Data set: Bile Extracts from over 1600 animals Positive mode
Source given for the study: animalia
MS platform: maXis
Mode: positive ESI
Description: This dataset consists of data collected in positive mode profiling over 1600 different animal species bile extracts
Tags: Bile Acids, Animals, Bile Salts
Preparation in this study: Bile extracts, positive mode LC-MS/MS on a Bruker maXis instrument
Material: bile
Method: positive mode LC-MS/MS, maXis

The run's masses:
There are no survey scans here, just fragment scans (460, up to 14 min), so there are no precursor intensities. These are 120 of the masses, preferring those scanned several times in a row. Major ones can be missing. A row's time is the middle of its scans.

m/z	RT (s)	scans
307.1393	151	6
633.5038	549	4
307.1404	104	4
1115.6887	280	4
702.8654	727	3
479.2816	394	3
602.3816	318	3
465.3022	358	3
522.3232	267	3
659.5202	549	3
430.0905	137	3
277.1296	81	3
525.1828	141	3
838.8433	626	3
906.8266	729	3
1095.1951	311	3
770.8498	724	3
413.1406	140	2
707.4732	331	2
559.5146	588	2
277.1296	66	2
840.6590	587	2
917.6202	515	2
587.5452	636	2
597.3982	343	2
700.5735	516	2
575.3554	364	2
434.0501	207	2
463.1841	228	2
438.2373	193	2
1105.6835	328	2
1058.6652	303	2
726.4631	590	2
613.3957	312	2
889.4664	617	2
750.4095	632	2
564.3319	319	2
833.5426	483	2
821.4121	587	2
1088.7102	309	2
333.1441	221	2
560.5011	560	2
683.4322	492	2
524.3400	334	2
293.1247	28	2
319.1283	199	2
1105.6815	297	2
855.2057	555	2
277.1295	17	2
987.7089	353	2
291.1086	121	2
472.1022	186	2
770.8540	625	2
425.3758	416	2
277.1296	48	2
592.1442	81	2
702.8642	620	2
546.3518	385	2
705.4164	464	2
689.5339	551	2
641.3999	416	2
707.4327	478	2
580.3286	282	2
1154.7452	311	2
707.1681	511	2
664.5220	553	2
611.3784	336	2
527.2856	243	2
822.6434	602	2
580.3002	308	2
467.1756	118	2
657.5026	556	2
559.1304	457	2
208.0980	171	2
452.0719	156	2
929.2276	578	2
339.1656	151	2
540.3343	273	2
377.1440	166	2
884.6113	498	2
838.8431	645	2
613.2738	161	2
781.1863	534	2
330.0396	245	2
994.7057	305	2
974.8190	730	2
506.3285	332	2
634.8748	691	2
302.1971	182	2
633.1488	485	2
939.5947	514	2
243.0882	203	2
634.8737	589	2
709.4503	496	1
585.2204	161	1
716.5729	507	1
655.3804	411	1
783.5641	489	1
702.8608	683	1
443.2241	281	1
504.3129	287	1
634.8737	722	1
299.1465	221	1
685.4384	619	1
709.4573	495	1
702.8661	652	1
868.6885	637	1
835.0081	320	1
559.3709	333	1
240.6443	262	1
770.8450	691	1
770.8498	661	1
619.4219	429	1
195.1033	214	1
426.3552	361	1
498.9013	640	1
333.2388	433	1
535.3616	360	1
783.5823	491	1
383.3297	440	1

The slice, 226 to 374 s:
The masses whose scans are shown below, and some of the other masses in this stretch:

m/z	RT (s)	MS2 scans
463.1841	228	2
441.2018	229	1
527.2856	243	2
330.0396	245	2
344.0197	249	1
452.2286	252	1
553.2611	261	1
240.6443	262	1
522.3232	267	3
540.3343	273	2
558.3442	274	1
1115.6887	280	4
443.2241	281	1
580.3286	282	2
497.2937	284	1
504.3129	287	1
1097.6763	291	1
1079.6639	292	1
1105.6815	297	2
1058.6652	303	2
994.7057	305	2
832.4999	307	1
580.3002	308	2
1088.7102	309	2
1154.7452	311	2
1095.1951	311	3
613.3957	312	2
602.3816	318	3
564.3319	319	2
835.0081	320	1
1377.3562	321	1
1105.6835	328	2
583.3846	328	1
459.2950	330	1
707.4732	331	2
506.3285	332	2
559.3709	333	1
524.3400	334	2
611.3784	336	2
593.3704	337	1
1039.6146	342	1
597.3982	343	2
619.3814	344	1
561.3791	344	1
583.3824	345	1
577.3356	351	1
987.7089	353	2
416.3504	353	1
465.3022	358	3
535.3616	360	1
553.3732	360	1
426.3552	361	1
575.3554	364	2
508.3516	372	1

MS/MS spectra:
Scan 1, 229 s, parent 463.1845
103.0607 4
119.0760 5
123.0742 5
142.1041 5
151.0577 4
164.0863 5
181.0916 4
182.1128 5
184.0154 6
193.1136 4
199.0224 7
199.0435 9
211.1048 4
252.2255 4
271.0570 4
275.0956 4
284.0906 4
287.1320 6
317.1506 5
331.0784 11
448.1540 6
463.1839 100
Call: The ion is C24H28N2NaO6+. Another ion of the same compound would help confirm this.

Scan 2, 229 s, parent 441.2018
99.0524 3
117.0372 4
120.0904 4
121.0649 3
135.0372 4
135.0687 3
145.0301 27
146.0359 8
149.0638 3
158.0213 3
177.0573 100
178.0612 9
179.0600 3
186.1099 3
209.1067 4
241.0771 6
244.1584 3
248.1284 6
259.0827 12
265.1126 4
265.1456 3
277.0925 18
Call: Likely Diferuloyl putrescine, COc1cc(C=CC(=O)NCCCCNC(=O)C=Cc2ccc(O)c(OC)c2)ccc1O (C24H28N2O6, [M+H]+). Likely class: Cinnamic acids and derivatives.
Chance of each structure for C24H28N2O6 [M+H]+:
  Diferuloyl putrescine, COc1cc(C=CC(=O)NCCCCNC(=O)C=Cc2ccc(O)c(OC)c2)ccc1O 79%
  not listed 21%
Annotated peaks:
  259.0827: C14H13NO4+•
  248.1284: C14H18NO3+ (piece *CCCCNC(=O)C=Cc1ccc(O)c(OC)c1)
  241.0771: C17H9N2+
  177.0573: C13H7N+•

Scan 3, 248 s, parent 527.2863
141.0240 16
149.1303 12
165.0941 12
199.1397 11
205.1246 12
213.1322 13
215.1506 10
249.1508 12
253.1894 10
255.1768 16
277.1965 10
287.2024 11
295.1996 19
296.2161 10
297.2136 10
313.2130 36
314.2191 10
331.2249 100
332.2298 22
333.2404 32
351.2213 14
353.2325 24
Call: Tentative composition C27H43O10+. A better scan would help confirm this.

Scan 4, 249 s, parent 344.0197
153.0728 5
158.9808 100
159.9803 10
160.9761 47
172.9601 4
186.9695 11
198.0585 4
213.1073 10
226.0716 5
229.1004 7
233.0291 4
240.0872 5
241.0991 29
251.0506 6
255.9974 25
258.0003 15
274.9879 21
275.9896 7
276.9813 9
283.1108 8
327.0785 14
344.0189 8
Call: Ion C13H12Cl2N3O4+, likely [M+H]+ of C13H11Cl2N3O4; structure open. Much of the strong signal is not assigned to this ion.

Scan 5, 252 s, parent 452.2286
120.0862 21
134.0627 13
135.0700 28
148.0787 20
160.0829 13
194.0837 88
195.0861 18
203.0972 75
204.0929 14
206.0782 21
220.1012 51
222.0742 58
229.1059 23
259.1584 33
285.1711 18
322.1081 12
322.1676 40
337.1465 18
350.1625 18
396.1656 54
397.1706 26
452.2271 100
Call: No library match. Formula: undetermined. Neutral losses: C4H8 to 396.1656.

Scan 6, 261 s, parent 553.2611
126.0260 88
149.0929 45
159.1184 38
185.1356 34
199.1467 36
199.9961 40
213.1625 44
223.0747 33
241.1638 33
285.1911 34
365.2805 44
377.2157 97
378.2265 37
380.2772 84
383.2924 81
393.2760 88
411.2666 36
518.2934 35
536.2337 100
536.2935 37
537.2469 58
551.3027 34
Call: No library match. Formula: undetermined. Neutral losses: NH3 to 536.2337. By mass alone: 159.1184 C12H15+.

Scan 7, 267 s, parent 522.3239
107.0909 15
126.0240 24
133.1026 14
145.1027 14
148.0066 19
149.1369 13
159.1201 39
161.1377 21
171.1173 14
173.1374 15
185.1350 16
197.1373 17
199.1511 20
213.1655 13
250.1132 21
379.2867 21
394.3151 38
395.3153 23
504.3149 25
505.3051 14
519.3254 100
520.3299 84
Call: Tentative composition C29H48NO5S+.
Annotated peaks:
  504.3149: C29H46NO4S+ (loss of H2O)
  395.3153: C24H43O4+
  394.3151: C24H44NOS+
  250.1132: C10H20NO4S+
  213.1655: C16H21+
  199.1511: C12H23S+
  197.1373: C12H21S+
  185.1350: C11H21S+
  173.1374: C10H21S+
  171.1173: C13H15+
  159.1201: C9H19S+
  148.0066: C4H6NO3S+
  133.1026: C10H13+

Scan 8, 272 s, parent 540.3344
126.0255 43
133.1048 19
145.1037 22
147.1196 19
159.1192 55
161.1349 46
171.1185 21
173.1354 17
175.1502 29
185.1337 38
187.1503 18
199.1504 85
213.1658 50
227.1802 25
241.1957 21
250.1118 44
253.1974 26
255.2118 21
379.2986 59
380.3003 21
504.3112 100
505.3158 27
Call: The ion is C29H50NO6S+. Likely class: Steroids and steroid derivatives.
Annotated peaks:
  379.2986: C27H39O+
  255.2118: C19H27+
  250.1118: C10H20NO4S+
  241.1957: C18H25+
  227.1802: C17H23+
  213.1658: C16H21+
  185.1337: C14H17+
  173.1354: C10H21S+
  171.1185: C13H15+
  147.1196: C8H19S+
  133.1048: C7H17S+

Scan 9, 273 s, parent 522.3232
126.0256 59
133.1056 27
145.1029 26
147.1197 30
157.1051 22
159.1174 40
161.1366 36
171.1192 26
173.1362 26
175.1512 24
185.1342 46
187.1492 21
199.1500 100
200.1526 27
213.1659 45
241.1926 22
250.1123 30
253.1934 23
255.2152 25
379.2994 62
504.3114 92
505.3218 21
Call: Ion C29H48NO5S+, likely [M+H-2H2O]+ of C29H51NO7S; structure open.
Annotated peaks:
  505.3218: C29H47NO4S+•
  379.2994: C27H39O+
  255.2152: C16H31S+
  250.1123: C10H20NO4S+
  199.1500: C15H19+
  187.1492: C14H19+
  185.1342: C14H17+
  175.1512: C10H23S+
  173.1362: C10H21S+
  161.1366: C9H21S+
  159.1174: C12H15+
  157.1051: C9H17S+
  147.1197: C8H19S+
  133.1056: C7H17S+

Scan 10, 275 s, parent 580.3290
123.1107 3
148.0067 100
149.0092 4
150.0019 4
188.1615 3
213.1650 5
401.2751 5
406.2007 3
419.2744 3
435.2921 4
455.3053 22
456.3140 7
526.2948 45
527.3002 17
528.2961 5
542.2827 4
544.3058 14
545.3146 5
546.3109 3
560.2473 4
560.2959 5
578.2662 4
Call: Tentatively CC(CCCC(C)C1CCC2C3C(O)CC4CC(O)CCC4(C)C3CC(O)C12C)C(=O)NCCS(=O)(=O)O or a related isomer (C29H51NO7S, [M+Na]+). Likely class: Steroids and steroid derivatives.
Chance of each structure for C29H51NO7S [M+Na]+:
  CC(CCCC(C)C1CCC2C3C(O)CC4CC(O)CCC4(C)C3CC(O)C12C)C(=O)NCCS(=O)(=O)O 20%
  CC(CCCC(C)C1CCC2C3C(O)CC4CC(O)CC(O)C4(C)C3CCC12C)C(=O)NCCS(=O)(=O)O 11%
  not listed 69%
Annotated peaks:
  528.2961: C25H47NNaO7S+ (loss of C4H4)
  455.3053: C22H47O7S+
  401.2751: C22H41O4S+
  213.1650: C16H21+
  148.0067: C4H6NO3S+

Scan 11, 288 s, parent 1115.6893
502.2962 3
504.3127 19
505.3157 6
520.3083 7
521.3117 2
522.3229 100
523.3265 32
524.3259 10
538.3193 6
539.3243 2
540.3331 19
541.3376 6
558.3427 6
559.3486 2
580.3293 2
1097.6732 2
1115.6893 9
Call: The ion is C58H103N2O14S2+. Much of the strong signal is not assigned to this ion.

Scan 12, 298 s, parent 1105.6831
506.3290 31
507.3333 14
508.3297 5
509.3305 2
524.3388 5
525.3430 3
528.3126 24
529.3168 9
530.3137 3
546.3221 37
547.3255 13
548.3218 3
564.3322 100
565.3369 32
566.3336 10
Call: Tentative composition C58H102N2NaO12S2+. Much of the strong signal is not assigned to this ion.

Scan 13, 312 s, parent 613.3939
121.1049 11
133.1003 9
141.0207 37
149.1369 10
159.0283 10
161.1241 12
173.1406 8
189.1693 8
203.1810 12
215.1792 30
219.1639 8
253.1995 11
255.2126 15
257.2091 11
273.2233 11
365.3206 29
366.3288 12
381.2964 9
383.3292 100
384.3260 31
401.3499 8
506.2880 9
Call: Ion C33H57O10+, likely [M+H]+ of C33H56O10; structure open. Likely class: Steroids and steroid derivatives.
Chance of each structure for C33H56O10 [M+H]+:
  cholestane-3,7,12,25-tetrol-3-glucuronide, CC(CCCC(C)(C)O)C1CCC2C3C(O)CC4CC(OC5OC(C(=O)O)C(O)C(O)C5O)CCC4(C)C3CC(O)C12C 23%
  CC(C)CC(CC(C)C1CCC2C3C(O)CC4CC(O)CCC4(C)C3CC(O)C12C)OC1OC(C(=O)O)C(O)C(O)C1O 5%
  not listed 72%
Annotated peaks:
  383.3292: C27H43O+
  366.3288: C27H42+•
  273.2233: C19H29O+
  255.2126: C19H27+
  215.1792: C16H23+
  203.1810: C15H23+
  159.0283: C6H7O5+

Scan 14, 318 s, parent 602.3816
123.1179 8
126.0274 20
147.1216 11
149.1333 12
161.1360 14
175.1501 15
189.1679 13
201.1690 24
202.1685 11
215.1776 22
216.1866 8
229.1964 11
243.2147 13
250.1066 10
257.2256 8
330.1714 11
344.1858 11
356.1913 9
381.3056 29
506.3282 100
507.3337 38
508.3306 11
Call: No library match. Formula: undetermined. By mass alone: 149.1333 C11H17+, 123.1179 C9H15+.

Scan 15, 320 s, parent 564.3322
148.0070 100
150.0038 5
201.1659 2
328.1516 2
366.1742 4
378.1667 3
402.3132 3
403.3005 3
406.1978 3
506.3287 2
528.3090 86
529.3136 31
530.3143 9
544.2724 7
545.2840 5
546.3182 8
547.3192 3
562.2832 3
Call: Tentative composition C29H51NNaO6S+. A better scan would help confirm this.

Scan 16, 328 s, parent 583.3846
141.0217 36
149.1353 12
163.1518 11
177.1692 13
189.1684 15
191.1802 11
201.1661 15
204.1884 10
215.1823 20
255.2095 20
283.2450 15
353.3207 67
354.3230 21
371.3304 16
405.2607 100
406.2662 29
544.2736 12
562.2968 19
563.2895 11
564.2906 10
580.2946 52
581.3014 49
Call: Tentative composition C32H55O9+. A better scan would help confirm this. Much of the strong signal is not assigned to this ion.

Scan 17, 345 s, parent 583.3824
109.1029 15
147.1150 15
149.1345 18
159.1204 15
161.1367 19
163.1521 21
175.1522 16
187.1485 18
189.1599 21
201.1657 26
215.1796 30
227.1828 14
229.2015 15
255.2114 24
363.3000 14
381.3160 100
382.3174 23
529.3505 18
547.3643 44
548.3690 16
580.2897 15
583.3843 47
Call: Tentative composition C36H55O4S+.
Annotated peaks:
  583.3843: C36H55O4S+ (precursor)
  547.3643: C36H51O2S+ (loss of 2 H2O)
  529.3505: C36H49OS+ (loss of 3 H2O)
  381.3160: C27H41O+
  255.2114: C19H27+
  227.1828: C14H27S+
  215.1796: C16H23+
  201.1657: C15H21+
  187.1485: C14H19+
  175.1522: C10H23S+
  161.1367: C9H21S+
  159.1204: C9H19S+

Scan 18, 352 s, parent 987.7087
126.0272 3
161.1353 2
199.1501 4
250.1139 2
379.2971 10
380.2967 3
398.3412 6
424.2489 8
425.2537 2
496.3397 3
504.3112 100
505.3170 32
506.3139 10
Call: Tentatively the lipid LPC O-17:1 (C25H52NO6P, [2M+H]+). Another ion of the same compound would help confirm this.
Annotated peaks:
  398.3412: C27H44NO+

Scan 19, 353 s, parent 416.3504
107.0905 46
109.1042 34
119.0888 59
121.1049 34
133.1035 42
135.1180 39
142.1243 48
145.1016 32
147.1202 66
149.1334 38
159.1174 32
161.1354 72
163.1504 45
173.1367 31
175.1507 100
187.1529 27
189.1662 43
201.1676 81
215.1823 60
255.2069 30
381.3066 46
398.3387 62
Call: Tentative composition C27H46NO2+. A better scan would help confirm this. Much of the strong signal is not assigned to this ion.

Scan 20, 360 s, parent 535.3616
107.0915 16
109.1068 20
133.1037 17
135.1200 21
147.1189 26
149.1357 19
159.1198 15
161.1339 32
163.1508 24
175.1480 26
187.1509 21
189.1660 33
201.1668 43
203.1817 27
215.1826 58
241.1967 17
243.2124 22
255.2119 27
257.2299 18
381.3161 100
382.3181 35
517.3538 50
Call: Tentative composition C31H51O7+. Much of the strong signal is not assigned to this ion.

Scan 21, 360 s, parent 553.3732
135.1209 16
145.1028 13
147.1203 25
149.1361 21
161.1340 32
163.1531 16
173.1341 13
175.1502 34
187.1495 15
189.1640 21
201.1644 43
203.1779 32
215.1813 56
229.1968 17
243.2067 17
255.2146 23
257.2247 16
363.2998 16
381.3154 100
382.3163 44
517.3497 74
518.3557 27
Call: The ion is C31H53O8+.

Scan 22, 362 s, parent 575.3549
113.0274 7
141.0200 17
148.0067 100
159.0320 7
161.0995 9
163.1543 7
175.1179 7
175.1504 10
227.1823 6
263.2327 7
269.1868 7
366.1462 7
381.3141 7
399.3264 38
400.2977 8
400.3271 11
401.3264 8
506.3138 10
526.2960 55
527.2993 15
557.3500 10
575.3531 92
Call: The ion is C31H52NaO8+. Another ion of the same compound would help confirm this. Much of the strong signal is not assigned to this ion.

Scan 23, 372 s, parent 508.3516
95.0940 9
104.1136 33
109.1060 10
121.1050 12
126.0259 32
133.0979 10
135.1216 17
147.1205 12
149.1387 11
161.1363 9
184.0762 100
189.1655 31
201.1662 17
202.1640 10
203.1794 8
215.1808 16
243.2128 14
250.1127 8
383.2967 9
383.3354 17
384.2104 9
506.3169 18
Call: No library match. Formula: undetermined.

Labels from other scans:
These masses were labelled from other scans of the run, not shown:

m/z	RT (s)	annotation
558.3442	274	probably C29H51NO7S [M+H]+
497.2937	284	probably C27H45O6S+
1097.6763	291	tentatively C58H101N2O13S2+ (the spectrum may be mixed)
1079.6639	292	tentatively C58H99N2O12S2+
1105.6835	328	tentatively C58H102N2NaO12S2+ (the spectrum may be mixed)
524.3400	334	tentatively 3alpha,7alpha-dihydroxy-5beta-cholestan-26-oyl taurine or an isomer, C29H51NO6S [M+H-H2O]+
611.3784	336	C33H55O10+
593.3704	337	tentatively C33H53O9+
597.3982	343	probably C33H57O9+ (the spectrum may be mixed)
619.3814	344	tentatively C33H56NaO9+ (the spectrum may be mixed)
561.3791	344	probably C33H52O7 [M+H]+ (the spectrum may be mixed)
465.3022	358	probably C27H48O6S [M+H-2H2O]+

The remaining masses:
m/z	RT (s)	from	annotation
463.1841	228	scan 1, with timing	probably [M+Na]+ of the molecule that gives 441.2018 (likely Diferuloyl putrescine)
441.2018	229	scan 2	likely Diferuloyl putrescine, C24H28N2O6 [M+H]+
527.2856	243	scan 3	tentatively C27H43O10+
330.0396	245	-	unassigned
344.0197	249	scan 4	probably C13H11Cl2N3O4 [M+H]+ (the spectrum may be mixed)
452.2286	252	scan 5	unassigned
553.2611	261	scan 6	unassigned
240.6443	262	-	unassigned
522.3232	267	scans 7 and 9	probably C29H51NO7S [M+H-2H2O]+
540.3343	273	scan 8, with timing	probably [M+H-H2O]+ of the molecule that gives 558.3442 (C29H51NO7S)
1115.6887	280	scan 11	probably C58H103N2O14S2+ (the spectrum may be mixed)
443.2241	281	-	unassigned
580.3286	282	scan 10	tentatively CC(CCCC(C)C1CCC2C3C(O)CC4CC(O)CCC4(C)C3CC(O)C12C)C(=O)NCCS(=O)(=O)O or an isomer, C29H51NO7S [M+Na]+
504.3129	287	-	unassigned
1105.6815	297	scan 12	tentatively C58H102N2NaO12S2+ (the spectrum may be mixed)
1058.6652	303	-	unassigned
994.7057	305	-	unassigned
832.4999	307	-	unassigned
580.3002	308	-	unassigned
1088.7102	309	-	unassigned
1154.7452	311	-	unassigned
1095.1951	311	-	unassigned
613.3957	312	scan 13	probably C33H56O10 [M+H]+
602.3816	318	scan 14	unassigned
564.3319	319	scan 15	tentatively C29H51NNaO6S+
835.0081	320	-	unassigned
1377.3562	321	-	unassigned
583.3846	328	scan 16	tentatively C32H55O9+ (the spectrum may be mixed)
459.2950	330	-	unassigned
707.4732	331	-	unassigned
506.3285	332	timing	probably [M+H-2H2O]+ of the molecule that gives 524.3400 (C29H51NO6S)
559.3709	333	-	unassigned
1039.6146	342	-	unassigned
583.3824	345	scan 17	tentatively C36H55O4S+
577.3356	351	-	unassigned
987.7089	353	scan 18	tentatively LPC O-17:1, C25H52NO6P [2M+H]+
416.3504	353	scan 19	tentatively C27H46NO2+ (the spectrum may be mixed)
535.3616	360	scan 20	tentatively C31H51O7+ (the spectrum may be mixed)
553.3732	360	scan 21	probably C31H53O8+
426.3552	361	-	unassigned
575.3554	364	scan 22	probably C31H52NaO8+ (the spectrum may be mixed)
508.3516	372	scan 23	unassigned

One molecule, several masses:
- At 229 s, 2 masses probably come from one molecule, likely Diferuloyl putrescine (C24H28N2O6): 441.2018 [M+H]+ and 463.1841 [M+Na]+.
- At 274 s, 2 masses probably come from one molecule, C29H51NO7S: 558.3442 [M+H]+ and 540.3343 [M+H-H2O]+.
- At 334 s, 2 masses probably come from one molecule, tentatively 3alpha,7alpha-dihydroxy-5beta-cholestan-26-oyl taurine or an isomer (C29H51NO6S): 524.3400 [M+H-H2O]+ and 506.3285 [M+H-2H2O]+.